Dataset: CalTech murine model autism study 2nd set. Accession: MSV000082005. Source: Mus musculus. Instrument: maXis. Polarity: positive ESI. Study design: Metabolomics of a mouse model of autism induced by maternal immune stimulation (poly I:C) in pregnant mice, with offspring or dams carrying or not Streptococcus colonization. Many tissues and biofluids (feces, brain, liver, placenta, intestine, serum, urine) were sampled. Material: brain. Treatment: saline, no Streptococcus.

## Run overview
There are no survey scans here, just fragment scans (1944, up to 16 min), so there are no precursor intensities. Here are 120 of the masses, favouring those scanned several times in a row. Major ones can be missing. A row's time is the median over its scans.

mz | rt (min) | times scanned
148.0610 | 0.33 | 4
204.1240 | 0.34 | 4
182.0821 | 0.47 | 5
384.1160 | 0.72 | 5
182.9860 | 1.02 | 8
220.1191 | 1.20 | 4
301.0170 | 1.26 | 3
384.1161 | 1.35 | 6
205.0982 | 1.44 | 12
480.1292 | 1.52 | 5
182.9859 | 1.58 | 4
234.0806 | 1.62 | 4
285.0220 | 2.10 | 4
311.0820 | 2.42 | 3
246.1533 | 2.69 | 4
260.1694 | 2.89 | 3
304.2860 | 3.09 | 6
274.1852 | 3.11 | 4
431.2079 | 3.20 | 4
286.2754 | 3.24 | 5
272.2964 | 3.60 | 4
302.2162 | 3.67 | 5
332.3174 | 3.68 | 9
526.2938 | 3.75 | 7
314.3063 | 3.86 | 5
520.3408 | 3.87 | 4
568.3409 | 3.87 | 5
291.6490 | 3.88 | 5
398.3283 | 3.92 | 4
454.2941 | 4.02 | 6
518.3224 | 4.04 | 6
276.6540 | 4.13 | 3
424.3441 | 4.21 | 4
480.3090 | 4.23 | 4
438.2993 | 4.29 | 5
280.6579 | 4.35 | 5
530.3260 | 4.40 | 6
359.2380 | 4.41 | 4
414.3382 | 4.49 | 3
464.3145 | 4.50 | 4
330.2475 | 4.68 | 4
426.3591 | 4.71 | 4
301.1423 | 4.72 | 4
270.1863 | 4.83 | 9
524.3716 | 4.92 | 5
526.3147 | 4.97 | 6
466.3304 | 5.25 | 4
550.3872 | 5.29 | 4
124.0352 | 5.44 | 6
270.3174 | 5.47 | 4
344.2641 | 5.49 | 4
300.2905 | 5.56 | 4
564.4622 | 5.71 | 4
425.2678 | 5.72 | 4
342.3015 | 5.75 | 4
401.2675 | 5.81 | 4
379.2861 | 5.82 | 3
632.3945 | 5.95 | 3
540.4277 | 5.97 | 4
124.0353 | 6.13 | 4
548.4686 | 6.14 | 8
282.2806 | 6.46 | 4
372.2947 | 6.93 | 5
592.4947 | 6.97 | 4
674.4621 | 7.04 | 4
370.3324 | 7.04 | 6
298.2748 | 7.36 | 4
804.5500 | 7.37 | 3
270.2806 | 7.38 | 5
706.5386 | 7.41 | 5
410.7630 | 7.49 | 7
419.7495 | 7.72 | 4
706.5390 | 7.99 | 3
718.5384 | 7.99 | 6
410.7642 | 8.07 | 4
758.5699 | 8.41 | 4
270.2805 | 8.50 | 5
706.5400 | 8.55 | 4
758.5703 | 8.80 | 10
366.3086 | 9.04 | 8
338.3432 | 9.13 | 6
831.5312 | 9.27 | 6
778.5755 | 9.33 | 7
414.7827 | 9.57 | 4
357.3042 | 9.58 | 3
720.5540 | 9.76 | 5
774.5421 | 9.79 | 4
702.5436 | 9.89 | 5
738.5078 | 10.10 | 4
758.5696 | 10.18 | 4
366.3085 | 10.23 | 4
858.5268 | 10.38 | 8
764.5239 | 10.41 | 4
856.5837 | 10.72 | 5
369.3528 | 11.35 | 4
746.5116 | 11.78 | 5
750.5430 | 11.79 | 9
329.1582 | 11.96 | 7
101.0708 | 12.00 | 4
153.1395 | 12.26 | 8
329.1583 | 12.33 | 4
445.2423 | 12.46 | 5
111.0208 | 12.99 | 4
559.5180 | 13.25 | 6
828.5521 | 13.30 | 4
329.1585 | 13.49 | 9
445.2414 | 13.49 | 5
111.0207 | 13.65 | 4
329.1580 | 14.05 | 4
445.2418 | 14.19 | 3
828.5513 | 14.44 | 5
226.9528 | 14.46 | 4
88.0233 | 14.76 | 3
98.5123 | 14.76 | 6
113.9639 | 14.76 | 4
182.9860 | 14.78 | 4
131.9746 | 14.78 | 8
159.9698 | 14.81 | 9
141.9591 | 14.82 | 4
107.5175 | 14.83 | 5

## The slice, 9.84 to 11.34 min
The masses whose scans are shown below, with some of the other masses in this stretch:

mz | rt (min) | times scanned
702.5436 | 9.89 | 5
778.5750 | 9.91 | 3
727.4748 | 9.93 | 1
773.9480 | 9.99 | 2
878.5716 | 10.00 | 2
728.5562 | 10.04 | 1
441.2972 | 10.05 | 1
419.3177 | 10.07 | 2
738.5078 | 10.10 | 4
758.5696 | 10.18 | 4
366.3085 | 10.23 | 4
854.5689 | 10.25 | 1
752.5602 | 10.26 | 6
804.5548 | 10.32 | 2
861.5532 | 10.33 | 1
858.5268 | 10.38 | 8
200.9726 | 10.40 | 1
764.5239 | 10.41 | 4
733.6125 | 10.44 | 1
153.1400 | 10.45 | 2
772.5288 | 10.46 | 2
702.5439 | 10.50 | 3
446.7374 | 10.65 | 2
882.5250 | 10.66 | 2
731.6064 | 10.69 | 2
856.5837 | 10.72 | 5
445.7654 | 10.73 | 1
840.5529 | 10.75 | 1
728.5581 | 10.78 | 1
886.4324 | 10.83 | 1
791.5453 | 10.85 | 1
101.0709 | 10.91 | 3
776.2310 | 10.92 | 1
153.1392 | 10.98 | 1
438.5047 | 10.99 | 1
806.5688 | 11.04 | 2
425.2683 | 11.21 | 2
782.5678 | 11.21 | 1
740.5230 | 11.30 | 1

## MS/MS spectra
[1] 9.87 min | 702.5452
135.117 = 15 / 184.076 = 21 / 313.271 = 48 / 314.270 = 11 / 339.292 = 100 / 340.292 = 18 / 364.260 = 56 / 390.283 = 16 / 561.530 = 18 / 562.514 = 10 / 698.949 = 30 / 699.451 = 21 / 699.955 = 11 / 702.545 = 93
Composition C39H77NO7P+; not identified further.
Annotated peaks: 135.117 = C10H15+; 184.076 = C12H10NO+; 314.270 = C18H36NO3+; 339.292 = C21H39O3+; 364.260 = C18H39NO4P+; 702.545 = C39H77NO7P+ (precursor)

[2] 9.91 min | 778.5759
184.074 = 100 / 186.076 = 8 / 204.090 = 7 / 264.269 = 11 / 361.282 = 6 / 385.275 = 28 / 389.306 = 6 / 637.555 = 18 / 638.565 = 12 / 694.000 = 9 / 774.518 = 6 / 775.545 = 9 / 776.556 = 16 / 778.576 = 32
Tentative composition C45H81NO7P+.
Annotated peaks: 184.074 = C5H15NO4P+; 264.269 = C18H34N+; 385.275 = C25H37O3+; 389.306 = C25H41O3+; 638.565 = C39H77NO3P+; 778.576 = C45H81NO7P+ (precursor)

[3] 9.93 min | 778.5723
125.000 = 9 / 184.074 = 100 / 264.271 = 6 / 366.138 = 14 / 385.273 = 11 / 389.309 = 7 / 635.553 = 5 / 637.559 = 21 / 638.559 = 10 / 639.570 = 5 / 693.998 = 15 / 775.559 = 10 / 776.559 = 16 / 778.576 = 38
Tentative composition C45H81NO7P+. Class: Glycerophospholipids. A better scan would help confirm this.
Annotated peaks: 125.000 = C2H6O4P+; 184.074 = C5H15NO4P+; 366.138 = C22H23O3P+•; 635.553 = C40H76O3P+; 637.559 = C43H73O3+; 639.570 = C43H75O3+; 778.576 = C45H81NO7P+ (precursor)

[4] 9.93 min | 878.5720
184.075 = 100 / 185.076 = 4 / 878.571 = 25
PC 44:12, C52H80NO8P, [M+H]+; phosphatidylcholine by its class-specific fragments.
Annotated peaks: 184.075 = C5H15NO4P+; 878.571 = C52H81NO8P+ (precursor)

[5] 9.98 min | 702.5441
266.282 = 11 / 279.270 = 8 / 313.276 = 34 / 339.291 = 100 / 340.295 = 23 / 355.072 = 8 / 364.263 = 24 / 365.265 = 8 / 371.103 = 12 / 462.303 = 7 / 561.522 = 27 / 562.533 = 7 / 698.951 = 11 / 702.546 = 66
[M+H]+ of PE O-34:2, C39H76NO7P.
Annotated peaks: 279.270 = C19H35O+; 313.276 = C19H37O3+; 339.291 = C21H39O3+; 562.533 = C33H73NO3P+; 702.546 = C39H77NO7P+ (precursor)

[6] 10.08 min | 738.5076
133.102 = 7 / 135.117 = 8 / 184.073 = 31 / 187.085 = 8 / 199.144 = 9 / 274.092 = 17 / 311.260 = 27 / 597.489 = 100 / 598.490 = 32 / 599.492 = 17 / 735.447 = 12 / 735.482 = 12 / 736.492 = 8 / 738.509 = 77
Composition C41H73NO8P+; not identified further.
Annotated peaks: 133.102 = C10H13+; 135.117 = C10H15+; 184.073 = C5H15NO4P+; 311.260 = C19H35O3+; 597.489 = C39H65O4+; 738.509 = C41H73NO8P+ (precursor)

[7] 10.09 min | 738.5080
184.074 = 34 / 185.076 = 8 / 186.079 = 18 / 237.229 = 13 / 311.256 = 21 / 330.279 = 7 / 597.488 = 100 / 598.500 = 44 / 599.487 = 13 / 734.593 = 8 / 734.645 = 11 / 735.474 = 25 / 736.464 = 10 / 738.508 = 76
Composition C41H73NO8P+; not identified further. Class: Glycerophospholipids.
Annotated peaks: 184.074 = C5H15NO4P+; 330.279 = C22H36NO+; 597.488 = C39H65O4+; 598.500 = C35H69NO4P+; 738.508 = C41H73NO8P+ (precursor)

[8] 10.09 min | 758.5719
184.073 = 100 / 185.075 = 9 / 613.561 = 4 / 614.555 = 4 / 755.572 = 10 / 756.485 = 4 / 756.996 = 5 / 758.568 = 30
Fragments are those of a phosphatidylcholine. Mass fits PC 34:2, C42H80NO8P, as [M+H]+.
Annotated peaks: 184.073 = C5H15NO4P+; 758.568 = C42H81NO8P+ (precursor)

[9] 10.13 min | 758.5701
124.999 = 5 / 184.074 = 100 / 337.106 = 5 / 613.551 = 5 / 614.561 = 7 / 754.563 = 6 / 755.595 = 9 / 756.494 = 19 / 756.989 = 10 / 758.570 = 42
Lipid: PC 34:2 (C42H80NO8P, [M+H]+).
Annotated peaks: 124.999 = C2H6O4P+; 184.074 = C5H15NO4P+; 337.106 = C13H22O8P+; 758.570 = C42H81NO8P+ (precursor)

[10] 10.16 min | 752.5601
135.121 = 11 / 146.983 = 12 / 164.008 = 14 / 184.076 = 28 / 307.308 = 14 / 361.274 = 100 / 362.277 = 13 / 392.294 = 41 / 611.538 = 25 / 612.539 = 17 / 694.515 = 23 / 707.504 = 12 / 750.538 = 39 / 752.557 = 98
Composition C43H79NO7P+; not identified further. Class: Glycerophospholipids.
Annotated peaks: 184.076 = C12H10NO+; 361.274 = C23H37O3+; 611.538 = C41H71O3+; 694.515 = C40H73NO6P+; 707.504 = C41H72O7P+; 752.557 = C43H79NO7P+ (precursor)

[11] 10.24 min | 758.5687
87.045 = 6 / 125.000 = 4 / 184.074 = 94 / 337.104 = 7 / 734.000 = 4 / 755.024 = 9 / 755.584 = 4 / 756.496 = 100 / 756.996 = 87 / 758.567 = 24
Fragments are those of a phosphatidylcholine. Mass fits PC 34:2, C42H80NO8P, as [M+H]+.
Annotated peaks: 87.045 = C4H7O2+; 125.000 = C2H6O4P+; 184.074 = C5H15NO4P+; 337.104 = C13H22O8P+; 758.567 = C42H81NO8P+ (precursor)

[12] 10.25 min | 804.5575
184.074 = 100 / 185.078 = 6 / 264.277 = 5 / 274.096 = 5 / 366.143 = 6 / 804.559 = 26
Fragments are those of a phosphatidylcholine. Mass fits PC 38:7, C46H78NO8P, as [M+H]+.
Annotated peaks: 184.074 = C5H15NO4P+; 804.559 = C46H79NO8P+ (precursor)

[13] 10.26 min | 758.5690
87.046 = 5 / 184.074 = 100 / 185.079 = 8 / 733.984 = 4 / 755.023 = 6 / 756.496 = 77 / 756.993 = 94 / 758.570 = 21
[M+H]+ of PC 34:2, C42H80NO8P (rule-based lipid annotation).
Annotated peaks: 184.074 = C5H15NO4P+; 758.570 = C42H81NO8P+ (precursor)

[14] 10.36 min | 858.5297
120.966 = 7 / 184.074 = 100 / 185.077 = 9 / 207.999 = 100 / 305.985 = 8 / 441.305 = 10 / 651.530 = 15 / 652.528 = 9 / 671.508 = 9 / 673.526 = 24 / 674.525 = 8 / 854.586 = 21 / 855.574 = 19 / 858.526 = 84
Composition C46H78NNaO10P+; not identified further.
Annotated peaks: 207.999 = C3H8NNaO6P+; 858.526 = C46H78NNaO10P+ (precursor)

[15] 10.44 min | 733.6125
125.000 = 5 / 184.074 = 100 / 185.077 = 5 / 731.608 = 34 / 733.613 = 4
Tentative composition C41H84N2O6P+. The selected precursor is its M+2 isotope peak.

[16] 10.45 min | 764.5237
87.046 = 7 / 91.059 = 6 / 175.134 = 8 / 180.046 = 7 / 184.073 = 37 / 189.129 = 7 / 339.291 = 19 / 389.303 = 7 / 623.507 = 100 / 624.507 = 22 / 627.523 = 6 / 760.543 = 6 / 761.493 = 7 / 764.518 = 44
Composition C43H75NO8P+; not identified further.
Annotated peaks: 175.134 = C9H19O3+; 339.291 = C21H39O3+; 623.507 = C41H67O4+; 764.518 = C43H75NO8P+ (precursor)

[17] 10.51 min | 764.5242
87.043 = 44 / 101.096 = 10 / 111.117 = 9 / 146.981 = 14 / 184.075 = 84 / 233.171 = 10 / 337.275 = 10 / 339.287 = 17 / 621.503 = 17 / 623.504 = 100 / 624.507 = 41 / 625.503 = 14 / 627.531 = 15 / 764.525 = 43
Composition C43H75NO8P+; not identified further. Class: Glycerophospholipids.
Annotated peaks: 101.096 = C6H13O+; 111.117 = C8H15+; 184.075 = C5H15NO4P+; 337.275 = C21H37O3+; 621.503 = C38H70O4P+; 623.504 = C41H67O4+; 764.525 = C43H75NO8P+ (precursor)

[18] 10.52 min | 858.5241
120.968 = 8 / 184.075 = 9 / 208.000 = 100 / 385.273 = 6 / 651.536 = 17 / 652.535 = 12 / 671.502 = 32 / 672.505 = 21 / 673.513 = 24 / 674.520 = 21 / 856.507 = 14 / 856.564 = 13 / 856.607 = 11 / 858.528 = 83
Probably PS 40:6, C46H78NO10P, as [M+Na]+.
Annotated peaks: 120.968 = C2H2O4P+; 184.075 = C5H15NO4P+; 858.528 = C46H78NNaO10P+ (precursor)

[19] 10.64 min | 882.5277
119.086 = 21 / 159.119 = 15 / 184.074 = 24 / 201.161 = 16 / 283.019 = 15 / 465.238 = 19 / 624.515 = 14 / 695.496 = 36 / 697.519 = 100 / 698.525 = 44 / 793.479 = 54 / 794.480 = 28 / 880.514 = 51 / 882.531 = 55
phosphatidylserine; PS 44:11; C50H76NO10P; [M+H]+.
Annotated peaks: 119.086 = C9H11+; 793.479 = C47H70O8P+; 794.480 = C46H69NO8P+; 882.531 = C50H77NO10P+ (precursor)

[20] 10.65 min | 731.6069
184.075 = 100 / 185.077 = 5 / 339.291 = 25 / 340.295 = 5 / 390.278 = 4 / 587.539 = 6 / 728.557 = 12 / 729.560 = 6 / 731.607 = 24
Fragments are those of a sphingomyelin. Mass fits SM 36:1;O2, C41H83N2O6P, as [M+H]+. Only the total of carbons and double bonds is known.
Annotated peaks: 184.075 = C5H15NO4P+; 339.291 = C21H39O3+; 390.278 = C20H41NO4P+; 731.607 = C41H84N2O6P+ (precursor)

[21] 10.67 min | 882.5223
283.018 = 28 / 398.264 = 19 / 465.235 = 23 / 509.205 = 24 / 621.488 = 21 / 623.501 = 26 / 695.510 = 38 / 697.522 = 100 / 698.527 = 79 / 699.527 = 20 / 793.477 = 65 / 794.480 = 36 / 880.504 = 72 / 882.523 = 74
No formula scored well. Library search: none.

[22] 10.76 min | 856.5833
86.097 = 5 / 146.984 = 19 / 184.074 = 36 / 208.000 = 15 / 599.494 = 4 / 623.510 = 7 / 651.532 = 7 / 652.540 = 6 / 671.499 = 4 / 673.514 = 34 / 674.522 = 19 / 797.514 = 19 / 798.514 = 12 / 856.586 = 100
Composition C48H84NNaO8P+; not identified further. Class: Glycerophospholipids.
Annotated peaks: 86.097 = C5H12N+; 146.984 = C4H4O4P+; 652.540 = C37H76NNaO4P+; 797.514 = C45H75NaO8P+; 856.586 = C48H84NNaO8P+ (precursor)

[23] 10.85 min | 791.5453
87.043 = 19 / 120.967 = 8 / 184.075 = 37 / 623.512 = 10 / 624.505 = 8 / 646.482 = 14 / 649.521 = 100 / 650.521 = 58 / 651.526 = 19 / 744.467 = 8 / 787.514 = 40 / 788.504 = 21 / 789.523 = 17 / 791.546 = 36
Tentative composition C45H77NO8P+. The selected precursor is its M+1 isotope peak.

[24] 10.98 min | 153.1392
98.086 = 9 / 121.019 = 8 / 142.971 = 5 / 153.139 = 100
Tentative composition C9H17N2+.

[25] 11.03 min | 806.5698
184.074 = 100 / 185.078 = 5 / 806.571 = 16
[M+H]+ of PC 38:6, C46H80NO8P (rule-based lipid annotation).
Annotated peaks: 184.074 = C5H15NO4P+

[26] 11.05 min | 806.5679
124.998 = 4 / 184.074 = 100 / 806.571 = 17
phosphatidylcholine; PC 38:6; C46H80NO8P; [M+H]+.
Annotated peaks: 184.074 = C5H15NO4P+; 806.571 = C46H81NO8P+ (precursor)

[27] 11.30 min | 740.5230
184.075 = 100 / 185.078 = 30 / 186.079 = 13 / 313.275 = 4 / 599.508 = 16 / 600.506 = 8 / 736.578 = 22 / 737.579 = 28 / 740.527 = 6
Composition C41H75NO8P+; not identified further. A better scan would help confirm this.

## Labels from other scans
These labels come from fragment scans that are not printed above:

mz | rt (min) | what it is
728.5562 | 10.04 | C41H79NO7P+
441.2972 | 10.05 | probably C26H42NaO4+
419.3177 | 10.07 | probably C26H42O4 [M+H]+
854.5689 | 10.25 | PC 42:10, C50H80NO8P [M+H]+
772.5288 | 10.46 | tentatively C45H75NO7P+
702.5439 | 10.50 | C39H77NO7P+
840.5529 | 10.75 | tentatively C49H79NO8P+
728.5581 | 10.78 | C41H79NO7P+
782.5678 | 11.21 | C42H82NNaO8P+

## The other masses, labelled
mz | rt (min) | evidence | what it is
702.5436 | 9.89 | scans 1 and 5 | PE O-34:2, C39H76NO7P [M+H]+
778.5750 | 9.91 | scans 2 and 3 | tentatively C45H81NO7P+
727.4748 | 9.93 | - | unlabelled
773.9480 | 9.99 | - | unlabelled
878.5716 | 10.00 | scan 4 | PC 44:12, C52H80NO8P [M+H]+
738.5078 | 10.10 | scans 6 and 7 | C41H73NO8P+
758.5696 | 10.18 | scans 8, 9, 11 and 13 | PC 34:2, C42H80NO8P [M+H]+
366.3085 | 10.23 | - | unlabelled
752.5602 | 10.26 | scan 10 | C43H79NO7P+
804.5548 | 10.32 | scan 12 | PC 38:7, C46H78NO8P [M+H]+
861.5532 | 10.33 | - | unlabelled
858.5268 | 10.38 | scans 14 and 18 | likely PS 40:6, C46H78NO10P [M+Na]+
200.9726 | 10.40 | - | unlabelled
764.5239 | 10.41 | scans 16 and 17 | C43H75NO8P+
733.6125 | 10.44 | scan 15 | perhaps an isotope peak of C41H84N2O6P+
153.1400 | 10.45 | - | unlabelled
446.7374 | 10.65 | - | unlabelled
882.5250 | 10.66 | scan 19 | PS 44:11, C50H76NO10P [M+H]+
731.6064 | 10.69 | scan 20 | SM 36:1;O2, C41H83N2O6P [M+H]+
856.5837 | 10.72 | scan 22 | C48H84NNaO8P+
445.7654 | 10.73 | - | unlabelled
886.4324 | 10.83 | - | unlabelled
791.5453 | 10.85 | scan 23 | perhaps an isotope peak of C45H77NO8P+
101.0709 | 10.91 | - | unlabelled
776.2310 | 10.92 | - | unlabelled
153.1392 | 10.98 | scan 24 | tentatively C9H17N2+
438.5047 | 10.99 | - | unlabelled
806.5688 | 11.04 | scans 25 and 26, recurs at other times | PC 38:6, C46H80NO8P [M+H]+ (perhaps background, or a peak's tail)
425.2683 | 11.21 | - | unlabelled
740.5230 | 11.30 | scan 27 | probably C41H75NO8P+